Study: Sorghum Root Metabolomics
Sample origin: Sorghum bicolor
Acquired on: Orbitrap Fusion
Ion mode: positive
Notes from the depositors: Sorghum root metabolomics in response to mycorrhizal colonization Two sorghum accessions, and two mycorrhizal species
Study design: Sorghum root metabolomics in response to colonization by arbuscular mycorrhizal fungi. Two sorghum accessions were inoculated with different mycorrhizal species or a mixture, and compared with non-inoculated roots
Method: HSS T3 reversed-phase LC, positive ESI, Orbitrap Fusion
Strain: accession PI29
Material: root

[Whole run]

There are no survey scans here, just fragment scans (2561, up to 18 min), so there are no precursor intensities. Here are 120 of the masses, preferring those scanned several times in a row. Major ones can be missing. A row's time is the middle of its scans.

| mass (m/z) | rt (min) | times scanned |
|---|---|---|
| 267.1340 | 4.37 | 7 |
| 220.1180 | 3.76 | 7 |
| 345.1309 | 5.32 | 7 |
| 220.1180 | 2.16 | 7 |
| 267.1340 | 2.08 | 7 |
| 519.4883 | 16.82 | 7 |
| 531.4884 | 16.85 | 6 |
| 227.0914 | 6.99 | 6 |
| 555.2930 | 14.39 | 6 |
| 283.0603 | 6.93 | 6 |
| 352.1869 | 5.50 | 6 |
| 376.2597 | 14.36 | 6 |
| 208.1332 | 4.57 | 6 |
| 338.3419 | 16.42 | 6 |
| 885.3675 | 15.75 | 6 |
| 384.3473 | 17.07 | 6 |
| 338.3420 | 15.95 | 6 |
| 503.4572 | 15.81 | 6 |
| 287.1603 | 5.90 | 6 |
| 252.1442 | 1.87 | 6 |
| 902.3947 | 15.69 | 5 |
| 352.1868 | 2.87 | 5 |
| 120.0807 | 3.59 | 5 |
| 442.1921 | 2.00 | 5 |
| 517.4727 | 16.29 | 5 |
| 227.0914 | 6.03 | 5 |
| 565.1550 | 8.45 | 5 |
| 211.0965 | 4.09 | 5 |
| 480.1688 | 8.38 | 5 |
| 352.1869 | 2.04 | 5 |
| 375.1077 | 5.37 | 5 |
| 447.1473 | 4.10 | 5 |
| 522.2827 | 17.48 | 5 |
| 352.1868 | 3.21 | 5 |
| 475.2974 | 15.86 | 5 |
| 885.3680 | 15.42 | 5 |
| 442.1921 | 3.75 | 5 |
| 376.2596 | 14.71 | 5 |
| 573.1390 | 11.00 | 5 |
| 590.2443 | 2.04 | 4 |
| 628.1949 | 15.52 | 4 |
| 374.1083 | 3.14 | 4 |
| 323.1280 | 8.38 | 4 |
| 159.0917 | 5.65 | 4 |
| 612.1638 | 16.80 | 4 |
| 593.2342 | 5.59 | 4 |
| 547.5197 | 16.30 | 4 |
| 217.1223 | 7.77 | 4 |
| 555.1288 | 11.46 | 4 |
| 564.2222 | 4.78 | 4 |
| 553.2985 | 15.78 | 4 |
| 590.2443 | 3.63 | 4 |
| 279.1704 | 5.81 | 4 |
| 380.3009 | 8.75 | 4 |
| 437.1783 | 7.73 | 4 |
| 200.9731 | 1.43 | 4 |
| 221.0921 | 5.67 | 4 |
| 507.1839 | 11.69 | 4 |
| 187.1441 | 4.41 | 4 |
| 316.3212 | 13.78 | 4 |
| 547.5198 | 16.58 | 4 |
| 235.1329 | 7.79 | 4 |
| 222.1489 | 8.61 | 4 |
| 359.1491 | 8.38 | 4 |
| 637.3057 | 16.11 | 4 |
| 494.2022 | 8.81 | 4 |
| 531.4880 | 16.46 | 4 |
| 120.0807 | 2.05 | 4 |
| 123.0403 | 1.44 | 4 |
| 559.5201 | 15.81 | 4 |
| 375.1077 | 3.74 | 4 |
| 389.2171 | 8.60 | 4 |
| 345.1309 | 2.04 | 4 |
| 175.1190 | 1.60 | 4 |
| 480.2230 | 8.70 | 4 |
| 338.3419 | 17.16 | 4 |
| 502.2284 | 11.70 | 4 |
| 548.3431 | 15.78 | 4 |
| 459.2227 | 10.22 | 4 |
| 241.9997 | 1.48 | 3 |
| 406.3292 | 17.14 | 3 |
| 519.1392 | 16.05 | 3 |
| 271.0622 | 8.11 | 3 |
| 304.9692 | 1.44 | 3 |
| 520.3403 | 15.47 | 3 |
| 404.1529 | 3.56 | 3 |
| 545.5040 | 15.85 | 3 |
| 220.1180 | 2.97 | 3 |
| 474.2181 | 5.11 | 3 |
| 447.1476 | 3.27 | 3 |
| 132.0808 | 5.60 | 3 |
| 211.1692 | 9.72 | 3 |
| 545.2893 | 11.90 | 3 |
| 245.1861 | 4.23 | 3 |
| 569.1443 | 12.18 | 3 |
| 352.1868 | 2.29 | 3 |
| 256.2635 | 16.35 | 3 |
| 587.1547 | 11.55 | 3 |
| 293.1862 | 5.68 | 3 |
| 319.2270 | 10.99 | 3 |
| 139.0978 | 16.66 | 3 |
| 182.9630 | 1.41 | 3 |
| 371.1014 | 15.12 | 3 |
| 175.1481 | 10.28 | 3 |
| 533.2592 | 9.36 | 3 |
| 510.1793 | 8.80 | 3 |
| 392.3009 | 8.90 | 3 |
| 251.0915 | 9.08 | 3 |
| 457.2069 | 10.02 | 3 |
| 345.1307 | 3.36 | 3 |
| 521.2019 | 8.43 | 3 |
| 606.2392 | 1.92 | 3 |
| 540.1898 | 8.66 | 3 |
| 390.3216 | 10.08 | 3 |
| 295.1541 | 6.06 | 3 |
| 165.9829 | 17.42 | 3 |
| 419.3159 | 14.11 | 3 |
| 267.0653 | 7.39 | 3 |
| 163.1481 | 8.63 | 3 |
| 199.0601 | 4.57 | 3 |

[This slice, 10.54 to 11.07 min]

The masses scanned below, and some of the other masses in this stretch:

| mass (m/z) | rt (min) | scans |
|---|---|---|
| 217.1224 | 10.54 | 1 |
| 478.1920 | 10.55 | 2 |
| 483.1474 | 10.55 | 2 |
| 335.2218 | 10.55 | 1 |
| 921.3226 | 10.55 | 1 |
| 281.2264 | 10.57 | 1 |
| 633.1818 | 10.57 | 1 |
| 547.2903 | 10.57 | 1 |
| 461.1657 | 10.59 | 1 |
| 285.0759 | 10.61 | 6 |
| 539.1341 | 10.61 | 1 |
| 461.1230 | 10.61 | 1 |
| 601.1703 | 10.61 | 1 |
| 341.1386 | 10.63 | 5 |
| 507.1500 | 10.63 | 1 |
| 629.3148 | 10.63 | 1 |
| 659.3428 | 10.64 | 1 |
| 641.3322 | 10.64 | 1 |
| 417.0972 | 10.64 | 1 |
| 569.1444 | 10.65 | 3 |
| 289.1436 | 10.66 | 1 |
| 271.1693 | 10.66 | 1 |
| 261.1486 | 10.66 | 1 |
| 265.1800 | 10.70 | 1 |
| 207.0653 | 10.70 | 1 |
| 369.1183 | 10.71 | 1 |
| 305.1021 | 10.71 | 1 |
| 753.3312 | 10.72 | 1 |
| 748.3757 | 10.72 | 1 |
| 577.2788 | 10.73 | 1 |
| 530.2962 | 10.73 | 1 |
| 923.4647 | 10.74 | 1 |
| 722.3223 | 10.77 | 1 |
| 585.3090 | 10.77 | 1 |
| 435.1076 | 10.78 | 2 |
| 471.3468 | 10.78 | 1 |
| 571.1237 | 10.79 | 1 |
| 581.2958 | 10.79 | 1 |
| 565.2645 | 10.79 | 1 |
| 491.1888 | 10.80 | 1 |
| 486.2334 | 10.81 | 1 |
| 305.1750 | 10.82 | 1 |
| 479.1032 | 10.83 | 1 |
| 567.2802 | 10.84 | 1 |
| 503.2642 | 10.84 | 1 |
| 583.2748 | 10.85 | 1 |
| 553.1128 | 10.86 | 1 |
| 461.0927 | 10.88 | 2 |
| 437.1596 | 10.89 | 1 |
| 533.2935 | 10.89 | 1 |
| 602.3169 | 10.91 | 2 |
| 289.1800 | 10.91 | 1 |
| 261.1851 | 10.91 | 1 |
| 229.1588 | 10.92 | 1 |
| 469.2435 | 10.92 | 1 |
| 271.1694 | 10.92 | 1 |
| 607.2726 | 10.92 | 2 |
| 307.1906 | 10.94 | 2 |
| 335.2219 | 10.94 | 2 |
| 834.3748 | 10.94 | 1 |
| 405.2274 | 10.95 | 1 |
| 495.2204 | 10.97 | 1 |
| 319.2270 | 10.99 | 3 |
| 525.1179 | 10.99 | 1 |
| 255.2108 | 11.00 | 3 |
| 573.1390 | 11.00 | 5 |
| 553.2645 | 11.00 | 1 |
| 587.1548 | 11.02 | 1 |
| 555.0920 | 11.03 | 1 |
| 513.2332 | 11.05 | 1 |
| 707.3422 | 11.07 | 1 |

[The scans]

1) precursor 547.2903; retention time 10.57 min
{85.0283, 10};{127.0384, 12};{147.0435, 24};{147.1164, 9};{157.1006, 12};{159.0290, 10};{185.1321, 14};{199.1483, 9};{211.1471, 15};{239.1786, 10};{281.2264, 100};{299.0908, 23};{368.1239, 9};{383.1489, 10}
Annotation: Ion formula probably C30H43O9+. Estimated probability 0.78. Likely class: Steroids and steroid derivatives.
Peak assignments:
  299.0908 C17H15O5+
  281.2264 C21H29+
  239.1786 C18H23+
  211.1471 C16H19+
  199.1483 C15H19+
  185.1321 C14H17+
  159.0290 C6H7O5+
  157.1006 C12H13+
  147.1164 C11H15+
  147.0435 C9H7O2+
  127.0384 C6H7O3+
  85.0283 C4H5O2+

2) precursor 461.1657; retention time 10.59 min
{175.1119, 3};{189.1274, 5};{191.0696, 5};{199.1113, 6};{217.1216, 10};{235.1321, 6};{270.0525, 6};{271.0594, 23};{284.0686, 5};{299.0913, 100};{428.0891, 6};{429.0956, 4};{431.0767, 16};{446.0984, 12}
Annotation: Ion formula probably C20H29O12+. This ion alone may not settle the call. Estimated probability 0.72.
Peak assignments:
  299.0913 C17H15O5+
  235.1321 C14H19O3+
  217.1216 C14H17O2+
  199.1113 C14H15O+
  191.0696 C11H11O3+
  189.1274 C13H17O+

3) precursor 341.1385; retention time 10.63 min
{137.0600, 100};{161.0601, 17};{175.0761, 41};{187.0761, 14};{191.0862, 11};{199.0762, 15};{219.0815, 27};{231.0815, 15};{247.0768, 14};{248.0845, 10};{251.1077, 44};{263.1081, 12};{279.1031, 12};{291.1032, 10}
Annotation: Ion formula probably C20H21O5+. The call may need more than this one scan.

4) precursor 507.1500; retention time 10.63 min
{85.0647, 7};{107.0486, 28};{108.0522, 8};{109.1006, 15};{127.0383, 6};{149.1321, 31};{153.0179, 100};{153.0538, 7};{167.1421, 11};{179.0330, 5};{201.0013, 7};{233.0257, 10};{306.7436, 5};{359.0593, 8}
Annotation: Ion formula probably C24H27O12+. Estimated probability 0.73.
Peak assignments:
  359.0593 C14H15O11+ (loss of C10H12O)
  201.0013 C7H5O7+
  179.0330 C9H7O4+
  167.1421 C11H19O+
  153.0538 C8H9O3+
  153.0179 C7H5O4+
  149.1321 C11H17+
  127.0383 C6H7O3+
  109.1006 C8H13+
  107.0486 C7H7O+
  85.0647 C5H9O+

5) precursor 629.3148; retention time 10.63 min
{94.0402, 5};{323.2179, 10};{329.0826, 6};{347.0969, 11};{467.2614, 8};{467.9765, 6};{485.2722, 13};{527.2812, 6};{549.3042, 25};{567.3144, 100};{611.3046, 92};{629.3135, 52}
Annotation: C29H50NaO13+; most likely C29H50O13 as [M+Na]+. No structure assigned.

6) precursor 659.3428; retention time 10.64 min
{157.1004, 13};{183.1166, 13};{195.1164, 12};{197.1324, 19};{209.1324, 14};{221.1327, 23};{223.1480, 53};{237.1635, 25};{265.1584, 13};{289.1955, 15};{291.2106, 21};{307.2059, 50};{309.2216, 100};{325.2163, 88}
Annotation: Ion formula probably C36H51O11+.

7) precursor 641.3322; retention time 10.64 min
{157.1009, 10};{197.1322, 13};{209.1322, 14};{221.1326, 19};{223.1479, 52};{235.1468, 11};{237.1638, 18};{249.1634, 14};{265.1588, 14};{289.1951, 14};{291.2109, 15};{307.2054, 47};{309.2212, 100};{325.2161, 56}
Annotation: Ion formula probably C36H49O10+. Estimated probability 0.82.
Peak assignments:
  309.2212 C22H29O+
  307.2054 C22H27O+
  289.1951 C22H25+
  249.1634 C19H21+
  237.1638 C18H21+
  235.1468 C18H19+
  223.1479 C17H19+
  221.1326 C17H17+
  209.1322 C16H17+
  197.1322 C15H17+
  157.1009 C12H13+

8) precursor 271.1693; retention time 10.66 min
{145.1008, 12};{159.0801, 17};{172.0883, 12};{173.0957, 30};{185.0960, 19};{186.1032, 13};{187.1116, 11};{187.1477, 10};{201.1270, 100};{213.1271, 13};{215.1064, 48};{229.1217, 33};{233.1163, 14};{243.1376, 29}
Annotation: Composition C18H23O2+; not identified further. Estimated probability 1.00.
Peak assignments:
  243.1376 C16H19O2+ (loss of C2H4)
  229.1217 C15H17O2+ (loss of C3H6)
  215.1064 C14H15O2+ (loss of C4H8)
  213.1271 C15H17O+ (loss of C3H6O)
  201.1270 C14H17O+ (loss of C4H6O)
  187.1477 C14H19+ (loss of C4H4O2)
  187.1116 C13H15O+ (loss of C5H8O)
  186.1032 C13H14O+•
  185.0960 C13H13O+ (loss of C5H10O)
  173.0957 C12H13O+ (loss of C6H10O)
  172.0883 C12H12O+•
  159.0801 C11H11O+ (loss of C7H12O)
  145.1008 C11H13+ (loss of C7H10O2)

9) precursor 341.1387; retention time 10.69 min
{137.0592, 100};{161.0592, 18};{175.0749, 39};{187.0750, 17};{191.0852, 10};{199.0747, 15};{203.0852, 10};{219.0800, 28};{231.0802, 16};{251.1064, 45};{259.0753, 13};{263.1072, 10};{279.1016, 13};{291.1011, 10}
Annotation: Composition C20H21O5+; not identified further. Estimated probability 1.00.
Chance of each structure for C20H22O6 [M+H-H2O]+:
  Dehydrodiconiferyl alcohol, COc1cc(C2Oc3c(OC)cc(C=CCO)cc3C2CO)ccc1O 0.10
  COc1cc(C2Oc3cc(C=CCO)cc(OC)c3C2CO)ccc1O 0.03
  something else 0.87
Peak assignments:
  291.1011 C19H15O3+
  279.1016 C18H15O3+ (loss of C2H6O2)
  259.0753 C18H11O2+
  251.1064 C17H15O2+ (loss of C3H6O3)
  231.0802 C17H11O+
  219.0800 C16H11O+ (loss of C4H10O4)
  203.0852 C16H11+ (loss of C4H10O5)
  199.0747 C13H11O2+ (loss of C7H10O3)
  191.0852 C15H11+ (loss of C5H10O5)
  187.0750 C12H11O2+ (loss of C8H10O3)
  175.0749 C11H11O2+ (loss of C9H10O3)
  161.0592 C10H9O2+ (loss of C10H12O3)
  137.0592 C8H9O2+

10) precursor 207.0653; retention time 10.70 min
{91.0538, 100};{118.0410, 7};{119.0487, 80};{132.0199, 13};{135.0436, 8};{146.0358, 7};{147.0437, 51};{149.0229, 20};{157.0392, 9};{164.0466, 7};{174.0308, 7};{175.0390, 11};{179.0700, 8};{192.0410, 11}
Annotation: Composition C11H11O4+; not identified further. Estimated probability 1.00.
Peak assignments:
  192.0410 C10H8O4+•
  179.0700 C10H11O3+ (loss of CO)
  175.0390 C10H7O3+ (loss of CH4O)
  149.0229 C8H5O3+ (loss of C3H6O)
  147.0437 C9H7O2+ (loss of C2H4O2)
  135.0436 C8H7O2+ (loss of C3H4O2)
  119.0487 C8H7O+ (loss of C3H4O3)
  91.0538 C7H7+ (loss of C4H4O4)

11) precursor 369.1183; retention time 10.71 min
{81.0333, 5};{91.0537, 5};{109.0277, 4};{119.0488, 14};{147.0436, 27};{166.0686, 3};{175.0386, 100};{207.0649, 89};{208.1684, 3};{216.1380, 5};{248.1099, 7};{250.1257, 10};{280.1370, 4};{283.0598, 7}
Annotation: Composition C17H21O9+; not identified further. Estimated probability 1.00.
Peak assignments:
  283.0598 C16H11O5+
  207.0649 C11H11O4+ (loss of C6H10O5)
  175.0386 C10H7O3+ (loss of C7H14O6)
  147.0436 C9H7O2+
  119.0488 C8H7O+
  109.0277 C6H5O2+
  91.0537 C7H7+
  81.0333 C5H5O+

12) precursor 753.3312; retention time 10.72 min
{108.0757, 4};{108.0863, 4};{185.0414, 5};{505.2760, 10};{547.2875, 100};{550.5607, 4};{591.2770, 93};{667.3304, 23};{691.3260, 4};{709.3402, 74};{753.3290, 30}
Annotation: C35H54NaO16+; most likely C35H54O16 as [M+Na]+. No structure assigned. Estimated probability 0.81.
Peak assignments:
  753.3290 C35H54NaO16+ precursor
  709.3402 C34H54NaO14+ (loss of CO2)
  691.3260 C34H52NaO13+ (loss of CH2O3)
  667.3304 C34H51O13+ (loss of CH3NaO3)
  505.2760 C26H42NaO8+
  185.0414 C6H10NaO5+

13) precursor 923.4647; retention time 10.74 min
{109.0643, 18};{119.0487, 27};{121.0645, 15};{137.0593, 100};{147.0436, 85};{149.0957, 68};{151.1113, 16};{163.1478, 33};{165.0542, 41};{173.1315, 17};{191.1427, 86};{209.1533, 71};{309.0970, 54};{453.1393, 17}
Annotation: Low-mass fragments fit 173.1315 C13H17+, 163.1478 C12H19+, 151.1113 C10H15O+, 149.0957 C10H13O+, 137.0593 C8H9O2+, 121.0645 C8H9O+, 109.0643 C7H9O+.

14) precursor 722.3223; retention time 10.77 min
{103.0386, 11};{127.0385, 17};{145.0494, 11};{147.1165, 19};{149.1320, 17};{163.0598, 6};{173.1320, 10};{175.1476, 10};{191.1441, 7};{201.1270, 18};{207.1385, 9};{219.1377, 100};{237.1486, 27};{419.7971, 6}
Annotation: Low-mass fragments fit 173.1320 C13H17+, 163.0598 C6H11O5+, 149.1320 C11H17+, 147.1165 C11H15+, 145.0494 C6H9O4+, 127.0385 C6H7O3+, 103.0386 C4H7O3+.

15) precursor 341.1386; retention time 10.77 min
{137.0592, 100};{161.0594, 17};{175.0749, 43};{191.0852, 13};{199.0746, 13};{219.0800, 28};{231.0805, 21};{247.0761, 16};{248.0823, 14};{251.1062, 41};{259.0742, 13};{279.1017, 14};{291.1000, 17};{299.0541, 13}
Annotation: Composition C20H21O5+; not identified further. Estimated probability 1.00.
Chance of each structure for C20H22O6 [M+H-H2O]+:
  Dehydrodiconiferyl alcohol, COc1cc(C2Oc3c(OC)cc(C=CCO)cc3C2CO)ccc1O 0.09
  COc1cc(C2Oc3cc(C=CCO)cc(OC)c3C2CO)ccc1O 0.03
  something else 0.88
Peak assignments:
  291.1000 C19H15O3+
  259.0742 C18H11O2+
  251.1062 C17H15O2+ (loss of C3H6O3)
  248.0823 C17H12O2+•
  231.0805 C17H11O+
  219.0800 C16H11O+ (loss of C4H10O4)
  199.0746 C13H11O2+ (loss of C7H10O3)
  191.0852 C15H11+ (loss of C5H10O5)
  175.0749 C11H11O2+ (loss of C9H10O3)
  161.0594 C10H9O2+ (loss of C10H12O3)
  137.0592 C8H9O2+

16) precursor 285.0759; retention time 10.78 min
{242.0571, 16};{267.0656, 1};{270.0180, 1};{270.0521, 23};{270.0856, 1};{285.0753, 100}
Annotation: Composition C16H13O5+; not identified further. Estimated probability 1.00.
Peak assignments:
  285.0753 C16H13O5+ precursor
  270.0521 C15H10O5+•
  242.0571 C14H10O4+•

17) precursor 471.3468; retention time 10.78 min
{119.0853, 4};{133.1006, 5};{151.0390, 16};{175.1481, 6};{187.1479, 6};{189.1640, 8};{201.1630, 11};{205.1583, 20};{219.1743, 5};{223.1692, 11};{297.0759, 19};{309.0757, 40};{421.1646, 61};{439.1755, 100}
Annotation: Ion formula probably C30H47O4+. Much of the strong signal is not assigned to this ion.

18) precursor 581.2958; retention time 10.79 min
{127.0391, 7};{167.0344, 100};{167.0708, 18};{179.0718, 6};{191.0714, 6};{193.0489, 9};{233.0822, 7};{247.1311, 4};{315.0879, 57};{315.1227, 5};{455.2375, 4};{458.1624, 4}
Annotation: Ion formula probably C30H45O11+. This ion alone may not settle the call.

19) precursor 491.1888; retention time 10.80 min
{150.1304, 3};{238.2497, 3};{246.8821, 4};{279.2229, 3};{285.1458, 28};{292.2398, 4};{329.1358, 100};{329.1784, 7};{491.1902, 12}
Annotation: Ion formula probably C23H32NaO10+. Estimated probability 0.69.
Peak assignments:
  491.1902 C23H32NaO10+ precursor
  329.1358 C17H22NaO5+ (loss of C6H10O5)
  285.1458 C16H22NaO3+

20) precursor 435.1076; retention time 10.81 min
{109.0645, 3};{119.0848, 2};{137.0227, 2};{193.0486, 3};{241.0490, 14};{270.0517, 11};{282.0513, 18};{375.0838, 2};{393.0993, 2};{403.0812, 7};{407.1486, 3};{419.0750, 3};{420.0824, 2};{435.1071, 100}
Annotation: Low-mass fragments fit 119.0848 C9H11+, 109.0645 C7H9O+.

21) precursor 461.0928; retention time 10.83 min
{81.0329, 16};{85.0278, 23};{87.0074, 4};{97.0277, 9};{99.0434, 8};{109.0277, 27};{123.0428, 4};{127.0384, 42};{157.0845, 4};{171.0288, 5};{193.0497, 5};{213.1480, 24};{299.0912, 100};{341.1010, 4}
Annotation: Ion formula probably C18H21O14+. This ion alone may not settle the call. Estimated probability 0.75.
Peak assignments:
  193.0497 C10H9O4+
  171.0288 C7H7O5+
  127.0384 C6H7O3+
  123.0428 C7H7O2+
  109.0277 C6H5O2+
  99.0434 C5H7O2+
  97.0277 C5H5O2+
  85.0278 C4H5O2+
  81.0329 C5H5O+

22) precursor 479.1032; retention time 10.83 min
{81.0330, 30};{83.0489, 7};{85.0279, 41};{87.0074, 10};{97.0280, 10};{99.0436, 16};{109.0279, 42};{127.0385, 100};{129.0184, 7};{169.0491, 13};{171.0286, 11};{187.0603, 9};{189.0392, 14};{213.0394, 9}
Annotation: C18H23O15+; most likely C18H22O15 as [M+H]+. No structure assigned. Estimated probability 0.74.
Peak assignments:
  213.0394 C9H9O6+
  189.0392 C7H9O6+
  187.0603 C8H11O5+
  171.0286 C7H7O5+
  169.0491 C8H9O4+
  129.0184 C5H5O4+
  127.0385 C6H7O3+
  109.0279 C6H5O2+
  99.0436 C5H7O2+
  97.0280 C5H5O2+
  87.0074 C3H3O3+
  85.0279 C4H5O2+
  83.0489 C5H7O+
  81.0330 C5H5O+

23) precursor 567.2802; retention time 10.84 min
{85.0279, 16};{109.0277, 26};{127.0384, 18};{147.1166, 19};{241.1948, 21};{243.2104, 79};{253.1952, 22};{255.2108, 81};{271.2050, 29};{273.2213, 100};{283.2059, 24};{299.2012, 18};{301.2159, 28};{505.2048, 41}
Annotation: C29H43O11+; most likely C29H42O11 as [M+H]+. No structure assigned. Estimated probability 0.81.
Peak assignments:
  505.2048 C26H33O10+
  301.2159 C20H29O2+
  273.2213 C19H29O+
  271.2050 C19H27O+
  255.2108 C19H27+
  253.1952 C19H25+
  243.2104 C18H27+
  241.1948 C18H25+
  147.1166 C11H15+
  127.0384 C6H7O3+
  109.0277 C6H5O2+
  85.0279 C4H5O2+

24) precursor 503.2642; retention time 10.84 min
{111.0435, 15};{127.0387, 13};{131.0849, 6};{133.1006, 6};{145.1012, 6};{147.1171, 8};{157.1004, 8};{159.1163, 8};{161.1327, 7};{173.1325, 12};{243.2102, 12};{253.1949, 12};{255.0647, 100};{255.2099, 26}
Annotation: Ion formula probably C28H39O8+. Estimated probability 0.70.
Peak assignments:
  255.2099 C19H27+
  255.0647 C15H11O4+
  253.1949 C19H25+
  243.2102 C18H27+
  173.1325 C13H17+
  161.1327 C12H17+
  159.1163 C12H15+
  157.1004 C12H13+
  147.1171 C11H15+
  145.1012 C11H13+
  133.1006 C10H13+
  131.0849 C10H11+
  127.0387 C6H7O3+
  111.0435 C6H7O2+

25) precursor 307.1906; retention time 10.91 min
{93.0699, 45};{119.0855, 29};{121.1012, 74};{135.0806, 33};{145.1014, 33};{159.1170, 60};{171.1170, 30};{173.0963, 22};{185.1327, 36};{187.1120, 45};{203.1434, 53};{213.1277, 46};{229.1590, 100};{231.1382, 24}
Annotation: Composition C18H27O4+; not identified further. Estimated probability 1.00.
Peak assignments:
  231.1382 C15H19O2+ (loss of C3H8O2)
  213.1277 C15H17O+
  203.1434 C14H19O+ (loss of C4H8O3)
  187.1120 C13H15O+ (loss of C5H12O3)
  185.1327 C14H17+ (loss of C4H10O4)
  173.0963 C12H13O+ (loss of C6H14O3)
  171.1170 C13H15+ (loss of C5H12O4)
  159.1170 C12H15+ (loss of C6H12O4)
  145.1014 C11H13+ (loss of C7H14O4)
  135.0806 C9H11O+ (loss of C9H16O3)
  121.1012 C9H13+ (loss of C9H14O4)
  119.0855 C9H11+ (loss of C9H16O4)
  93.0699 C7H9+

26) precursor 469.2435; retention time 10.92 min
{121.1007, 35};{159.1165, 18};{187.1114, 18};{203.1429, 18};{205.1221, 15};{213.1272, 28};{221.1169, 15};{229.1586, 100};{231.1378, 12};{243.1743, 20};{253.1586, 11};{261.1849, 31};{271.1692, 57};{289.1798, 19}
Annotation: Composition C24H37O9+; not identified further. Estimated probability 0.98.
Peak assignments:
  289.1798 C18H25O3+ (loss of C6H12O6)
  271.1692 C18H23O2+ (loss of C6H14O7)
  261.1849 C17H25O2+
  253.1586 C18H21O+
  243.1743 C17H23O+
  231.1378 C15H19O2+
  229.1586 C16H21O+
  221.1169 C13H17O3+
  213.1272 C15H17O+
  205.1221 C13H17O2+
  203.1429 C14H19O+
  187.1114 C13H15O+
  159.1165 C12H15+
  121.1007 C9H13+

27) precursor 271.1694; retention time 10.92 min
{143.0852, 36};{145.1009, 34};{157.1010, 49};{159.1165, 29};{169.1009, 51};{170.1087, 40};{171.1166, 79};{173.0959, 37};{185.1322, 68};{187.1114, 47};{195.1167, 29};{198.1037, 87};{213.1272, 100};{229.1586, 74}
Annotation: Composition C18H23O2+; not identified further. Estimated probability 0.99.
Peak assignments:
  229.1586 C16H21O+ (loss of C2H2O)
  213.1272 C15H17O+ (loss of C3H6O)
  198.1037 C14H14O+•
  195.1167 C15H15+ (loss of C3H8O2)
  187.1114 C13H15O+ (loss of C5H8O)
  185.1322 C14H17+ (loss of C4H6O2)
  173.0959 C12H13O+ (loss of C6H10O)
  171.1166 C13H15+ (loss of C5H8O2)
  170.1087 C13H14+•
  169.1009 C13H13+ (loss of C5H10O2)
  159.1165 C12H15+ (loss of C6H8O2)
  157.1010 C12H13+ (loss of C6H10O2)
  145.1009 C11H13+ (loss of C7H10O2)
  143.0852 C11H11+ (loss of C7H12O2)

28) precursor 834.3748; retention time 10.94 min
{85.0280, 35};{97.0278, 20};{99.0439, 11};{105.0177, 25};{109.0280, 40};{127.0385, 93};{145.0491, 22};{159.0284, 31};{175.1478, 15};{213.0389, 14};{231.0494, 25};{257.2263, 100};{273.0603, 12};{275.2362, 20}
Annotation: C38H60NO19+; most likely C38H56O19 as [M+NH4]+. No structure assigned. Estimated probability 0.86.
Peak assignments:
  275.2362 C19H31O+
  273.0603 C11H13O8+
  257.2263 C19H29+
  231.0494 C9H11O7+
  213.0389 C9H9O6+
  175.1478 C13H19+
  159.0284 C6H7O5+
  145.0491 C6H9O4+
  127.0385 C6H7O3+
  109.0280 C6H5O2+
  105.0177 C3H5O4+
  99.0439 C5H7O2+
  97.0278 C5H5O2+
  85.0280 C4H5O2+

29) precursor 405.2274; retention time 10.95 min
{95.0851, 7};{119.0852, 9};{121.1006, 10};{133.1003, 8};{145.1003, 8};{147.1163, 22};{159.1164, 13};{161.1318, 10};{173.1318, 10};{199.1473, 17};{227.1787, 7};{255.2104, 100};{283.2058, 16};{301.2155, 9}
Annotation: Composition C23H33O6+; not identified further. Estimated probability 0.99.
Peak assignments:
  301.2155 C20H29O2+ (loss of C3H4O4)
  255.2104 C19H27+ (loss of C4H6O6)
  227.1787 C17H23+ (loss of C6H10O6)
  199.1473 C15H19+
  173.1318 C13H17+
  161.1318 C12H17+
  159.1164 C12H15+
  147.1163 C11H15+
  145.1003 C11H13+
  133.1003 C10H13+
  121.1006 C9H13+
  119.0852 C9H11+
  95.0851 C7H11+

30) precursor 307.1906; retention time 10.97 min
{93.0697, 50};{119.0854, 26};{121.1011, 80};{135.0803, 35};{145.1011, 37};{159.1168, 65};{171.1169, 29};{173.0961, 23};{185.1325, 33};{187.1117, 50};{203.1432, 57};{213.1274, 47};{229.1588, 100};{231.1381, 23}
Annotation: Composition C18H27O4+; not identified further. Estimated probability 1.00.
Peak assignments:
  231.1381 C15H19O2+ (loss of C3H8O2)
  229.1588 C16H21O+ (loss of C2H6O3)
  213.1274 C15H17O+
  203.1432 C14H19O+ (loss of C4H8O3)
  187.1117 C13H15O+ (loss of C5H12O3)
  185.1325 C14H17+ (loss of C4H10O4)
  173.0961 C12H13O+ (loss of C6H14O3)
  171.1169 C13H15+ (loss of C5H12O4)
  159.1168 C12H15+ (loss of C6H12O4)
  145.1011 C11H13+ (loss of C7H14O4)
  135.0803 C9H11O+ (loss of C9H16O3)
  121.1011 C9H13+ (loss of C9H14O4)
  119.0854 C9H11+ (loss of C9H16O4)
  93.0697 C7H9+

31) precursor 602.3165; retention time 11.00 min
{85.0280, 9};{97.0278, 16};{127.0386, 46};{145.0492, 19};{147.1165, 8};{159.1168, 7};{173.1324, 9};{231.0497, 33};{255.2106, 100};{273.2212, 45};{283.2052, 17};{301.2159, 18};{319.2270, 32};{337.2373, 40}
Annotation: C29H48NO12+; most likely C29H44O12 as [M+NH4]+. No structure assigned. Estimated probability 0.95.
Peak assignments:
  301.2159 C20H29O2+
  283.2052 C20H27O+
  273.2212 C19H29O+
  255.2106 C19H27+
  231.0497 C9H11O7+
  173.1324 C13H17+
  159.1168 C12H15+
  147.1165 C11H15+
  145.0492 C6H9O4+
  127.0386 C6H7O3+
  97.0278 C5H5O2+
  85.0280 C4H5O2+

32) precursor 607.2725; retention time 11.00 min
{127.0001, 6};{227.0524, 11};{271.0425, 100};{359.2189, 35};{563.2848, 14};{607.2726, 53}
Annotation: Appears at about the same time as scan 31, and together they fit one molecule, C29H44O12, as [M+NH4]+ there and [M+Na]+ here. So this ion is probably C29H44NaO12+.
Peak assignments:
  607.2726 C29H44NaO12+ precursor
  359.2189 C20H32NaO4+
  271.0425 C9H12NaO8+
  227.0524 C8H12NaO6+
  127.0001 C3H4NaO4+

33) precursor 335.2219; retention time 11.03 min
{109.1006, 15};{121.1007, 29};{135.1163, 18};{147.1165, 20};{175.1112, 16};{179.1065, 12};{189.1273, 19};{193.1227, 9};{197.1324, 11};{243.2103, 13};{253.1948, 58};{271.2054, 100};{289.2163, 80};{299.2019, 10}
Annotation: C20H31O4+; most likely C20H30O4 as [M+H]+. No structure assigned. Estimated probability 0.91.
Chance of each structure for C20H30O4 [M+H]+:
  C=CC1(C)CC(O)C2(CCC3C(C)(C(=O)O)CCCC3(C)C2=O)C1 0.05
  8alpha-8-Hydroxy-12-oxo-13-abieten-18-oic acid, CC(C)C1=CC2(O)CCC3C(C)(C(=O)O)CCCC3(C)C2CC1=O 0.05
  CC1C(=O)C23CCC4C(C)(C(=O)O)CCCC4(C)C2(O)CCC1C3 0.04
  something else 0.86
Peak assignments:
  271.2054 C19H27O+ (loss of CH2O2 + H2O)
  253.1948 C19H25+
  243.2103 C18H27+ (loss of C2H4O4)
  189.1273 C13H17O+ (loss of C7H14O3)
  179.1065 C11H15O2+ (loss of C9H16O2)
  175.1112 C12H15O+ (loss of C8H16O3)
  147.1165 C11H15+ (loss of C9H16O4)
  135.1163 C10H15+
  121.1007 C9H13+
  109.1006 C8H13+

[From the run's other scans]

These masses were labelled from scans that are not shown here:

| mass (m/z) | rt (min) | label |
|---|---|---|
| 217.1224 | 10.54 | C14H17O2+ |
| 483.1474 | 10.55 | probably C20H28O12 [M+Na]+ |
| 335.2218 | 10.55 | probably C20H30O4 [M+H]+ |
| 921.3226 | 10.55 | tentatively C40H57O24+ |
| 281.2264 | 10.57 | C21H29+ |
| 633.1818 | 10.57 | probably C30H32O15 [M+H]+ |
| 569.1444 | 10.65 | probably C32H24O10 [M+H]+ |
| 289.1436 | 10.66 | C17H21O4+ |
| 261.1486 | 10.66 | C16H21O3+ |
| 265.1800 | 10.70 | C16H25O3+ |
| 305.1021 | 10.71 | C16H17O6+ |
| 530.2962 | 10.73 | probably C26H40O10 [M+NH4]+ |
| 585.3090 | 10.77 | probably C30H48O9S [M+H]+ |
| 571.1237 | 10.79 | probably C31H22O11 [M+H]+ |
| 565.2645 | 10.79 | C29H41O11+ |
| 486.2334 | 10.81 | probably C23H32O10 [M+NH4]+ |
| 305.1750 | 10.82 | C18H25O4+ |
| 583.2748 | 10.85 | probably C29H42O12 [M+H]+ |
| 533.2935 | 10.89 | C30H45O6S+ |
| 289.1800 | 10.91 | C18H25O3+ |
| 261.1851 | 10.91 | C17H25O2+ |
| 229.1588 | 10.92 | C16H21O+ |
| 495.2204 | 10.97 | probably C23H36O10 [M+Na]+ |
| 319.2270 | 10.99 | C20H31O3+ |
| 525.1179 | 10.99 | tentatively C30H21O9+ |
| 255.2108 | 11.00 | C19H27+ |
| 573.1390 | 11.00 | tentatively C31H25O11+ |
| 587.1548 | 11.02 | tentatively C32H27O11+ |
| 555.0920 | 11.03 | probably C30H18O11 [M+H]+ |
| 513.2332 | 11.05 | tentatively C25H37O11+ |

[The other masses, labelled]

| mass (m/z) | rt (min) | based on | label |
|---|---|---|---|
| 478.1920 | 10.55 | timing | probably [M+NH4]+ of the molecule that gives 483.1474 (C20H28O12) |
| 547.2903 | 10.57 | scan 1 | tentatively C30H43O9+ |
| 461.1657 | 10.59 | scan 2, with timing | probably [M+H]+ of the molecule that gives 483.1474 (C20H28O12) |
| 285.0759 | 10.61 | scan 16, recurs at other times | C16H13O5+ (perhaps background, or a peak's tail) |
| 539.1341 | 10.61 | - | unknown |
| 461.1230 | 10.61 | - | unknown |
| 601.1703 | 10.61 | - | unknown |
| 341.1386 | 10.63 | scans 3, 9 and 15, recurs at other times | tentatively C20H21O5+ (perhaps background, or a peak's tail) |
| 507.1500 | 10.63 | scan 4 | tentatively C24H27O12+ |
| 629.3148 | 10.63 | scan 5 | probably C29H50O13 [M+Na]+ |
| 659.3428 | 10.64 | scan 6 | tentatively C36H51O11+ |
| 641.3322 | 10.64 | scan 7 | tentatively C36H49O10+ |
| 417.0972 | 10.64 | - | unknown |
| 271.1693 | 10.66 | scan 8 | C18H23O2+ |
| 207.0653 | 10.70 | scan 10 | C11H11O4+ |
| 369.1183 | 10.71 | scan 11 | C17H21O9+ |
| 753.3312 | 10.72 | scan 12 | probably C35H54O16 [M+Na]+ |
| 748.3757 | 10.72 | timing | probably [M+NH4]+ of the molecule that gives 753.3312 (C35H54O16) |
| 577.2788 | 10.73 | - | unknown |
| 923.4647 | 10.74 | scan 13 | unknown |
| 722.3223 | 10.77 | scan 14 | unknown |
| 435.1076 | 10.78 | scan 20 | unknown |
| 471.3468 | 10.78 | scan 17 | tentatively C30H47O4+ (the spectrum may be mixed) |
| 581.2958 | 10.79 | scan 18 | tentatively C30H45O11+ |
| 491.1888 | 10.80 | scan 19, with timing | probably [M+Na]+ of the molecule that gives 486.2334 (C23H32O10) |
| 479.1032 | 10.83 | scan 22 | probably C18H22O15 [M+H]+ |
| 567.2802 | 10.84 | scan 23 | probably C29H42O11 [M+H]+ |
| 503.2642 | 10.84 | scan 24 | tentatively C28H39O8+ |
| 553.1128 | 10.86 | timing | probably [M+H-H2O]+ of the molecule that gives 571.1237 (C31H22O11) |
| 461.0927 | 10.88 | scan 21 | tentatively C18H21O14+ |
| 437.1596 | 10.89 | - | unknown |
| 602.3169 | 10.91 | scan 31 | probably C29H44O12 [M+NH4]+ |
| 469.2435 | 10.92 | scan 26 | C24H37O9+ |
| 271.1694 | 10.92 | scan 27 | C18H23O2+ |
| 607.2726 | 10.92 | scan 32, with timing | probably [M+Na]+ of the molecule that gives 602.3169 (C29H44O12) |
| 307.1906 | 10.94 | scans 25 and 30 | C18H27O4+ |
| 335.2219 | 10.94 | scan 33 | probably C20H30O4 [M+H]+ |
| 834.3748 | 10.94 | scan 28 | probably C38H56O19 [M+NH4]+ |
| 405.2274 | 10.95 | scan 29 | C23H33O6+ |
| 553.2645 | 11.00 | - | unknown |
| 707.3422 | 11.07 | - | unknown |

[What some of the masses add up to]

- At 10.55 min, 3 masses probably come from one molecule, C20H28O12: 483.1474 [M+Na]+, 461.1657 [M+H]+ and 478.1920 [M+NH4]+.
- At 10.72 min, 2 masses probably come from one molecule, C35H54O16: 753.3312 [M+Na]+ and 748.3757 [M+NH4]+.
- At 10.79 min, 2 masses probably come from one molecule, C31H22O11: 571.1237 [M+H]+ and 553.1128 [M+H-H2O]+.
- At 10.81 min, 2 masses probably come from one molecule, C23H32O10: 486.2334 [M+NH4]+ and 491.1888 [M+Na]+.
- At 10.91 min, 2 masses probably come from one molecule, C29H44O12: 602.3169 [M+NH4]+ and 607.2726 [M+Na]+.